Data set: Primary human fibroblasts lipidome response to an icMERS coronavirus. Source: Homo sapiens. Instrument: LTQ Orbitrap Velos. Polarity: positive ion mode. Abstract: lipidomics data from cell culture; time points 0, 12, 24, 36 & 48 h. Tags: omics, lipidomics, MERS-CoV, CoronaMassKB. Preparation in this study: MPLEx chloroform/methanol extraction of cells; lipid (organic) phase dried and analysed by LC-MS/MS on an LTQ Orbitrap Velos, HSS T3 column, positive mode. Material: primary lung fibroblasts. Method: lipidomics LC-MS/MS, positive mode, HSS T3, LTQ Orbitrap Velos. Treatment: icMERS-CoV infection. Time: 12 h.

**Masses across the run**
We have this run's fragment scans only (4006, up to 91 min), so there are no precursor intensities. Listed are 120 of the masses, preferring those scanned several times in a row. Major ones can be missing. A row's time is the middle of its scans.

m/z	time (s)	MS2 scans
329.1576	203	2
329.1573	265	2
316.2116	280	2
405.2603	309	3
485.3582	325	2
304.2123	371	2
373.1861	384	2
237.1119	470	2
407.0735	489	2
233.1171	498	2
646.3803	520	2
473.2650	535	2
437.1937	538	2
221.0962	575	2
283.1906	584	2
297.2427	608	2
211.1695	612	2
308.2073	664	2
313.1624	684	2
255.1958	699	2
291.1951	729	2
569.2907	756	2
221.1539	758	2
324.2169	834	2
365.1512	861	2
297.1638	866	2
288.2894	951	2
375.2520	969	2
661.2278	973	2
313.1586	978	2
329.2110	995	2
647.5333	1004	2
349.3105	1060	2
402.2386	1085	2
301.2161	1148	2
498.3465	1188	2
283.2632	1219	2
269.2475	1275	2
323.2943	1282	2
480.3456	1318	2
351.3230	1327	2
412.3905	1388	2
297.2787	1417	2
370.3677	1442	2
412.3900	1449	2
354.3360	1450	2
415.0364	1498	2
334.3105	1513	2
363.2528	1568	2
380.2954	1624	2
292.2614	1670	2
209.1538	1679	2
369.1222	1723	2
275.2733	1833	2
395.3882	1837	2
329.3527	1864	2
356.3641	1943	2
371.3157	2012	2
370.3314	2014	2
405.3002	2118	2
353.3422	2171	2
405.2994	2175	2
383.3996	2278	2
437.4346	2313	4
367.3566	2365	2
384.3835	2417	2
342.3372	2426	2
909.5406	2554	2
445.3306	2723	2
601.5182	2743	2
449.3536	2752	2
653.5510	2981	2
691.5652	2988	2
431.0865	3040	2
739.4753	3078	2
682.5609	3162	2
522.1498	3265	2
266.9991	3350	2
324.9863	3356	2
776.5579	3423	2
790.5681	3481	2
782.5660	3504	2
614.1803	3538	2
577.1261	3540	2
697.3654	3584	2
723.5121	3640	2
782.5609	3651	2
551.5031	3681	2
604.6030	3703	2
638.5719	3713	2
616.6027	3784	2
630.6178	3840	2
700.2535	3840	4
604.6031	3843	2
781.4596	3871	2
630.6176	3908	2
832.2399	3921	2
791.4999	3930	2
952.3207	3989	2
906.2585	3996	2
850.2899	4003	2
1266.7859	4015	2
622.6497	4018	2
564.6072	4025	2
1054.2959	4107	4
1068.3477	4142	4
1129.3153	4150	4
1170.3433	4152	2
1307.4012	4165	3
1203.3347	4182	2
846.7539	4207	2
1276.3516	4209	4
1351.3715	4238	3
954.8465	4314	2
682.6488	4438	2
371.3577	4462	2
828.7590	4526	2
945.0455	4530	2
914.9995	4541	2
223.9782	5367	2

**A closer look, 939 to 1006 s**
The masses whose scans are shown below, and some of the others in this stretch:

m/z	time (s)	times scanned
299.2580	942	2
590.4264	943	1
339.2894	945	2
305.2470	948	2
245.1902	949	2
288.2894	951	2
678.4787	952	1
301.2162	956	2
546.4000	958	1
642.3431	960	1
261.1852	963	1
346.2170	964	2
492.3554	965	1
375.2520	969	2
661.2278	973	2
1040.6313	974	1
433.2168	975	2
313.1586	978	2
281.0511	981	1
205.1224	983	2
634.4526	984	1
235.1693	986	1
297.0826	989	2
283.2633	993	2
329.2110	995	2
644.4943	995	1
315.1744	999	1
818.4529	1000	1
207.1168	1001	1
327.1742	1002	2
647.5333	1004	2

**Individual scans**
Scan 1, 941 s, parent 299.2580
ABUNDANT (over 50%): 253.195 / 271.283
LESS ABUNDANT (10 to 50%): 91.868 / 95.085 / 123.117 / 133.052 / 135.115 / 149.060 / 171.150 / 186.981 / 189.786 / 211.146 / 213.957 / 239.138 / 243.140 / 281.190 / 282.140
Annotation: Ion formula C18H35O3+; adduct and structure open. A better scan would help confirm this.

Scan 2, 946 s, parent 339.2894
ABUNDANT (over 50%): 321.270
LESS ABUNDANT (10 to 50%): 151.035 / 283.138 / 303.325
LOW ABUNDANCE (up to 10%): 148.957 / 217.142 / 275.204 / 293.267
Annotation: Ion formula C21H39O3+; adduct and structure open. A better scan would help confirm this. Much of the strong signal is not assigned to this ion.

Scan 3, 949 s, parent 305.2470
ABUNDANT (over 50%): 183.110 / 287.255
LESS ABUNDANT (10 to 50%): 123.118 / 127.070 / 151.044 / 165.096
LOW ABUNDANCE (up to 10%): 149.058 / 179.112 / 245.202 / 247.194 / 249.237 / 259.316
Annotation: Ion formula C20H33O2+; adduct and structure open. A better scan would help confirm this. Much of the strong signal is not assigned to this ion.

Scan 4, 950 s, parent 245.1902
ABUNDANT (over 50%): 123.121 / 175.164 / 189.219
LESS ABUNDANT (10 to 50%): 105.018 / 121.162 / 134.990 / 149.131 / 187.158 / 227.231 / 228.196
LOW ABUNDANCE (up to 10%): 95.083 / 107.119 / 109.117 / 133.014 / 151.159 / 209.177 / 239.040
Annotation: Ion formula C17H25O+; adduct and structure open. A better scan would help confirm this. Much of the strong signal is not assigned to this ion.

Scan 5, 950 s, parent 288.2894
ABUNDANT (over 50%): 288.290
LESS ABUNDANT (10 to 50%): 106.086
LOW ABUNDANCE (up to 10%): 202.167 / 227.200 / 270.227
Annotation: Ion formula C17H38NO2+; adduct and structure open.
Annotated peaks:
  m/z 106.086 C4H12NO2+ loss of C13H26
  m/z 288.290 C17H38NO2+ (precursor)

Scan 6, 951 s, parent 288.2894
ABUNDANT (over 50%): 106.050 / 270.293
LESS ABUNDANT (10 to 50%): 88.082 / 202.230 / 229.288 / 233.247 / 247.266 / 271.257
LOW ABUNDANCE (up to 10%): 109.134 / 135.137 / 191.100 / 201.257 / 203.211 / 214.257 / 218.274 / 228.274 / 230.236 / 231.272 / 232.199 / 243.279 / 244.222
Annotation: Best ion formula, uncertain: C17H38NO2+. Much of the strong signal is not assigned to this ion.

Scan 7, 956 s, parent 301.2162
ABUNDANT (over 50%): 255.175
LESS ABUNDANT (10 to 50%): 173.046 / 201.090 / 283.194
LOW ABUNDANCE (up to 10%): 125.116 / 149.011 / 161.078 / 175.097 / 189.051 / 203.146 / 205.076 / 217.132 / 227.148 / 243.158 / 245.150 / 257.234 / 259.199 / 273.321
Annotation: Best ion formula, uncertain: C20H29O2+.

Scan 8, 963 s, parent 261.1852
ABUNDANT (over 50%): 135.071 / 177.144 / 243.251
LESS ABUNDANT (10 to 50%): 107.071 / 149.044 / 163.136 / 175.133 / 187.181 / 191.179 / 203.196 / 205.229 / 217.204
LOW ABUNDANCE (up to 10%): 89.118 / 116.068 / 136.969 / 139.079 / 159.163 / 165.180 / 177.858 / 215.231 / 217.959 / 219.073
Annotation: Ion formula C17H25O2+; adduct and structure open. A better scan would help confirm this. Much of the strong signal is not assigned to this ion.

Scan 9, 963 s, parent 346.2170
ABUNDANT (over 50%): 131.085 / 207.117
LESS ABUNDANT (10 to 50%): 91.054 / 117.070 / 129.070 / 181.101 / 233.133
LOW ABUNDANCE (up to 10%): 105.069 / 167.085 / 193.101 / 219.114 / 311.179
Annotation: Best ion formula, uncertain: C24H28NO+.
Annotated peaks:
  m/z 91.054 C7H7+
  m/z 105.069 C8H9+
  m/z 117.070 C9H9+
  m/z 129.070 C10H9+
  m/z 131.085 C10H11+
  m/z 167.085 C13H11+ loss of C11H17NO
  m/z 181.101 C14H13+ loss of C10H15NO
  m/z 193.101 C15H13+ loss of C9H15NO
  m/z 207.117 C16H15+ loss of C8H13NO
  m/z 233.133 C18H17+ loss of C6H11NO
  m/z 311.179 C24H23+ loss of H2O + NH3

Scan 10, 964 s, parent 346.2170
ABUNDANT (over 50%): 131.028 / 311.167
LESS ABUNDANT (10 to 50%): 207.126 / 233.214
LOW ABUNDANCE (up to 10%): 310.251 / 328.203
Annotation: Best ion formula, uncertain: C24H28NO+. A better scan would help confirm this.

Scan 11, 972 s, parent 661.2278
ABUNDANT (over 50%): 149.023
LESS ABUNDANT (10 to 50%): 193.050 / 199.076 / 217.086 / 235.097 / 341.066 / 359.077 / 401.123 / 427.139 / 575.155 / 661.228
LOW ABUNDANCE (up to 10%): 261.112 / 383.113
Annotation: Best ion formula, uncertain: C36H37O12+.
Candidates for C36H36O12 [M+H]+, with the chance of each:
  CC1(C)COC(=O)c2ccccc2C(=O)OCCOC(=O)c2ccccc2C(=O)OCC(C)(C)COC(=O)c2ccccc2C(=O)OC1 (in silico) 0.15
  other 0.85
Annotated peaks:
  m/z 149.023 C8H5O3+
  m/z 193.050 C10H9O4+
  m/z 199.076 C13H11O2+
  m/z 217.086 C13H13O3+
  m/z 235.097 C13H15O4+
  m/z 261.112 C15H17O4+
  m/z 341.066 C18H13O7+
  m/z 359.077 C18H15O8+
  m/z 383.113 C21H19O7+
  m/z 401.123 C21H21O8+
  m/z 427.139 C23H23O8+
  m/z 575.155 C31H27O11+ loss of C5H10O
  m/z 661.228 C36H37O12+ (precursor)

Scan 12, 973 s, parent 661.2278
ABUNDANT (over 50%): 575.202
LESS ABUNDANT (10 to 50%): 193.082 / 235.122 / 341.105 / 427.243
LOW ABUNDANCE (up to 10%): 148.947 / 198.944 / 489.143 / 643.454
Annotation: Best ion formula, uncertain: C36H37O12+. A better scan would help confirm this.

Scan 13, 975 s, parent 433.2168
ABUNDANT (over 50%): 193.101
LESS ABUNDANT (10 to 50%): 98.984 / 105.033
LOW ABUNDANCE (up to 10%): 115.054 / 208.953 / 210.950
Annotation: Low-mass fragments fit 115.054 C9H7+. Formula candidates: C21H38O5PS+, score 0.49. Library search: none.

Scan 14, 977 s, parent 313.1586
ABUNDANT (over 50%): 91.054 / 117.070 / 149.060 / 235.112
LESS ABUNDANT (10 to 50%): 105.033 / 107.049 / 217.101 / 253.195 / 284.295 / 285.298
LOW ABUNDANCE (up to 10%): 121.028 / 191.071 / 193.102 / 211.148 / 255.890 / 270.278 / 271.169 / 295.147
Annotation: Best ion formula, uncertain: C23H21O+. This spectrum alone may not be enough to confirm it.
Candidates for C23H20O [M+H]+, with the chance of each:
  1,3,5-triphenylpent-4-en-1-one, O=C(CC(C=Cc1ccccc1)c1ccccc1)c1ccccc1 0.11
  other 0.89
Annotated peaks:
  m/z 91.054 C7H7+
  m/z 105.033 C7H5O+
  m/z 107.049 C7H7O+
  m/z 117.070 C9H9+ loss of C14H12O
  m/z 217.101 C17H13+ loss of C6H8O
  m/z 235.112 C17H15O+ loss of C6H6
  m/z 295.147 C23H19+ loss of H2O

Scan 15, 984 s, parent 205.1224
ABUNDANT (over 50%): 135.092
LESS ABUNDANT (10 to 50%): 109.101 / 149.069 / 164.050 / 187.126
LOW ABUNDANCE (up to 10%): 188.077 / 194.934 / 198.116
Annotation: Best ion formula, uncertain: C13H17O2+. Much of the strong signal is not assigned to this ion.

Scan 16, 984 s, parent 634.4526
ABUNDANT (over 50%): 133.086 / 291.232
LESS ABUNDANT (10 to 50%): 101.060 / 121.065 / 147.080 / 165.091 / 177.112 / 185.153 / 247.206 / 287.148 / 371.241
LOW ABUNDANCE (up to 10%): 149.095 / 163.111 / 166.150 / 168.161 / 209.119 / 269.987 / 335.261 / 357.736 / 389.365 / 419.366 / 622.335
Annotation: Tentatively Nonoxynol-9, CCCCCCCCCc1ccc(OCCOCCOCCOCCOCCOCCOCCOCCOCCO)cc1 (C33H60O10, [M+NH4]+).
Candidates for C33H60O10 [M+NH4]+, with the chance of each:
  Nonoxynol-9, CCCCCCCCCc1ccc(OCCOCCOCCOCCOCCOCCOCCOCCOCCO)cc1 0.63
  CCC(C)CC(C)(CC)c1ccc(OCCOCCOCCOCCOCCOCCOCCOCCOCCO)cc1 0.06
  CCC(C)CCC(CC)c1ccc(OCCOCCOCCOCCOCCOCCOCCOCCOCCO)cc1 0.05
  CCCCCCC(C)(C)c1ccc(OCCOCCOCCOCCOCCOCCOCCOCCOCCO)cc1 0.04
  other 0.22
Annotated peaks:
  m/z 101.060 C5H9O2+
  m/z 121.065 C8H9O+
  m/z 133.086 C6H13O3+
  m/z 147.080 C10H11O+
  m/z 149.095 C10H13O+
  m/z 163.111 C11H15O+
  m/z 165.091 C10H13O2+
  m/z 177.112 C8H17O4+
  m/z 185.153 C11H21O2+
  m/z 247.206 C17H27O+
  m/z 287.148 C14H23O6+
  m/z 291.232 C19H31O2+

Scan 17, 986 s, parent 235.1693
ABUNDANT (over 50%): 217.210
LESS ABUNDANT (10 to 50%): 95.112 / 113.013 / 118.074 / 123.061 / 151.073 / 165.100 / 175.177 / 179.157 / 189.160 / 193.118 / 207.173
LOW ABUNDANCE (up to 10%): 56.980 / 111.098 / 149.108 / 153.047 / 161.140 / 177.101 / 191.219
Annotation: Best ion formula, uncertain: C15H23O2+. Much of the strong signal is not assigned to this ion.

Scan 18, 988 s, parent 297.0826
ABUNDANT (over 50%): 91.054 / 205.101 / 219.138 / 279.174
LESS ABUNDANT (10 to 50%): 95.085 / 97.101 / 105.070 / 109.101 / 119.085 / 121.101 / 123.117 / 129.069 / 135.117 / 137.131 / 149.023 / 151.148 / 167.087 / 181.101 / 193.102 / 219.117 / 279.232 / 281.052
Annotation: Low-mass fragments fit 129.069 C10H9+, 119.085 C9H11+, 105.070 C8H9+, 95.085 C7H11+, 91.054 C7H7+. No formula scored well. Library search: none.

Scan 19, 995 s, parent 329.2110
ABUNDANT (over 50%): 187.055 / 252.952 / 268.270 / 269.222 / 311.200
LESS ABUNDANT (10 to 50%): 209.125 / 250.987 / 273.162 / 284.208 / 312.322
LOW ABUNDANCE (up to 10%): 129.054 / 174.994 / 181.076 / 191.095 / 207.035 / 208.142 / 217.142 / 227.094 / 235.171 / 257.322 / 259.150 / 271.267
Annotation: Best ion formula, uncertain: C21H29O3+. Much of the strong signal is not assigned to this ion.

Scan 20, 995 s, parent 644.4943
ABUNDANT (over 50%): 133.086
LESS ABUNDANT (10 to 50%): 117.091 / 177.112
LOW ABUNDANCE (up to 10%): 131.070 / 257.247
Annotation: Tentatively CCCCCCCCCCCCOCCOCCOCCOCCOCCOCCOCCOCCOCCOCCO or a related isomer (C32H66O11, [M+NH4]+).
Candidates for C32H66O11 [M+NH4]+, with the chance of each:
  CCCCCCCCCCCCOCCOCCOCCOCCOCCOCCOCCOCCOCCOCCO 0.39
  other 0.61
Annotated peaks:
  m/z 117.091 C6H13O2+
  m/z 131.070 C6H11O3+
  m/z 133.086 C6H13O3+
  m/z 177.112 C8H17O4+
  m/z 257.247 C16H33O2+

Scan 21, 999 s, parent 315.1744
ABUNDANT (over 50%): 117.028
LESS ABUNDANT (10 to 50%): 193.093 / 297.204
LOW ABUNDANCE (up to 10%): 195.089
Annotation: Best ion formula, uncertain: C23H23O+. Another ion of the same compound would help confirm this. Much of the strong signal is not assigned to this ion.

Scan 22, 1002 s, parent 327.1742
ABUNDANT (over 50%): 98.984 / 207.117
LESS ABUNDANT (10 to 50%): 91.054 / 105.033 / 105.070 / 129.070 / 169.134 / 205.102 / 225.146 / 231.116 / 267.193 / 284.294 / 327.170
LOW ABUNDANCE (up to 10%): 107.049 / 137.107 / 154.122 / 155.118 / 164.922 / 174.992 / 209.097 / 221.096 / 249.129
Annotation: Best ion formula, uncertain: C24H23O+.
Candidates for C24H22O [M+H]+, with the chance of each:
  O=C(CC(CC=Cc1ccccc1)c1ccccc1)c1ccccc1 (in silico) 0.07
  1,3,4-triphenylhex-5-en-1-one, C=CC(c1ccccc1)C(CC(=O)c1ccccc1)c1ccccc1 0.06
  CC(=CC(CC(=O)c1ccccc1)c1ccccc1)c1ccccc1 (in silico) 0.03
  other 0.84
Annotated peaks:
  m/z 91.054 C7H7+
  m/z 105.033 C7H5O+
  m/z 105.070 C8H9+
  m/z 107.049 C7H7O+
  m/z 129.070 C10H9+ loss of C14H14O
  m/z 205.102 C16H13+ loss of C8H10O
  m/z 207.117 C16H15+ loss of C8H8O
  m/z 221.096 C16H13O+ loss of C8H10
  m/z 231.116 C18H15+ loss of C6H8O

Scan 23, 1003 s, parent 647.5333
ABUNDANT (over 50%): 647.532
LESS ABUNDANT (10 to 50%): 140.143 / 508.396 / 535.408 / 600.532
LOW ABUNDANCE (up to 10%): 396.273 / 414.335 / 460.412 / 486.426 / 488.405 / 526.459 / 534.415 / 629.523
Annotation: Reads as inorganic or metal-containing ion. A better scan would help confirm this.

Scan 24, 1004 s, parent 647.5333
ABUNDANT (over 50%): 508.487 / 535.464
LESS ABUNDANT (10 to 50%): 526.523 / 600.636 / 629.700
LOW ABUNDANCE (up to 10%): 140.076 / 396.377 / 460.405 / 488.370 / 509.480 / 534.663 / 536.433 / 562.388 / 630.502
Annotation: Reads as inorganic or metal-containing ion. A better scan would help confirm this.

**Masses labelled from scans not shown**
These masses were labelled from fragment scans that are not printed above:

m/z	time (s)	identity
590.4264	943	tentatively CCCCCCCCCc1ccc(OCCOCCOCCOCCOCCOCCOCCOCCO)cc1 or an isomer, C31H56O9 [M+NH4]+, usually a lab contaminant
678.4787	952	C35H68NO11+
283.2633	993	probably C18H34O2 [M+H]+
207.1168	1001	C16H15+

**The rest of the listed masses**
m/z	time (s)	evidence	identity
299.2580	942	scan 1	probably C18H35O3+
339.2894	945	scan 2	probably C21H39O3+ (the spectrum may be mixed)
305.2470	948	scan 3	probably C20H33O2+ (the spectrum may be mixed)
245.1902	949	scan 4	probably C17H25O+ (the spectrum may be mixed)
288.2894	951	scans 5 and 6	C17H38NO2+
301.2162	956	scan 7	tentatively C20H29O2+
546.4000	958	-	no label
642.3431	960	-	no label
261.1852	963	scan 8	probably C17H25O2+ (the spectrum may be mixed)
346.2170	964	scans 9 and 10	tentatively C24H28NO+
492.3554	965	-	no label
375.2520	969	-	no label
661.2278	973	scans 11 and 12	tentatively C36H37O12+
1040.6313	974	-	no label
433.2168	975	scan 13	no label
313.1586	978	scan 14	tentatively C23H21O+
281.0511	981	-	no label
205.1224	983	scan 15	tentatively C13H17O2+ (the spectrum may be mixed)
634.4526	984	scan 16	tentatively Nonoxynol-9, C33H60O10 [M+NH4]+, usually a lab contaminant
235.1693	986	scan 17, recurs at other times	tentatively C15H23O2+ (the spectrum may be mixed) (perhaps background, or a peak's tail)
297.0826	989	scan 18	no label
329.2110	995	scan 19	tentatively C21H29O3+ (the spectrum may be mixed)
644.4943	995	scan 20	tentatively CCCCCCCCCCCCOCCOCCOCCOCCOCCOCCOCCOCCOCCOCCO or an isomer, C32H66O11 [M+NH4]+, usually a lab contaminant
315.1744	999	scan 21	tentatively C23H23O+ (the spectrum may be mixed)
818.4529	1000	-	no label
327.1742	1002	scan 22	tentatively C24H23O+
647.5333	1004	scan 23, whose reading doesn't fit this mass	no label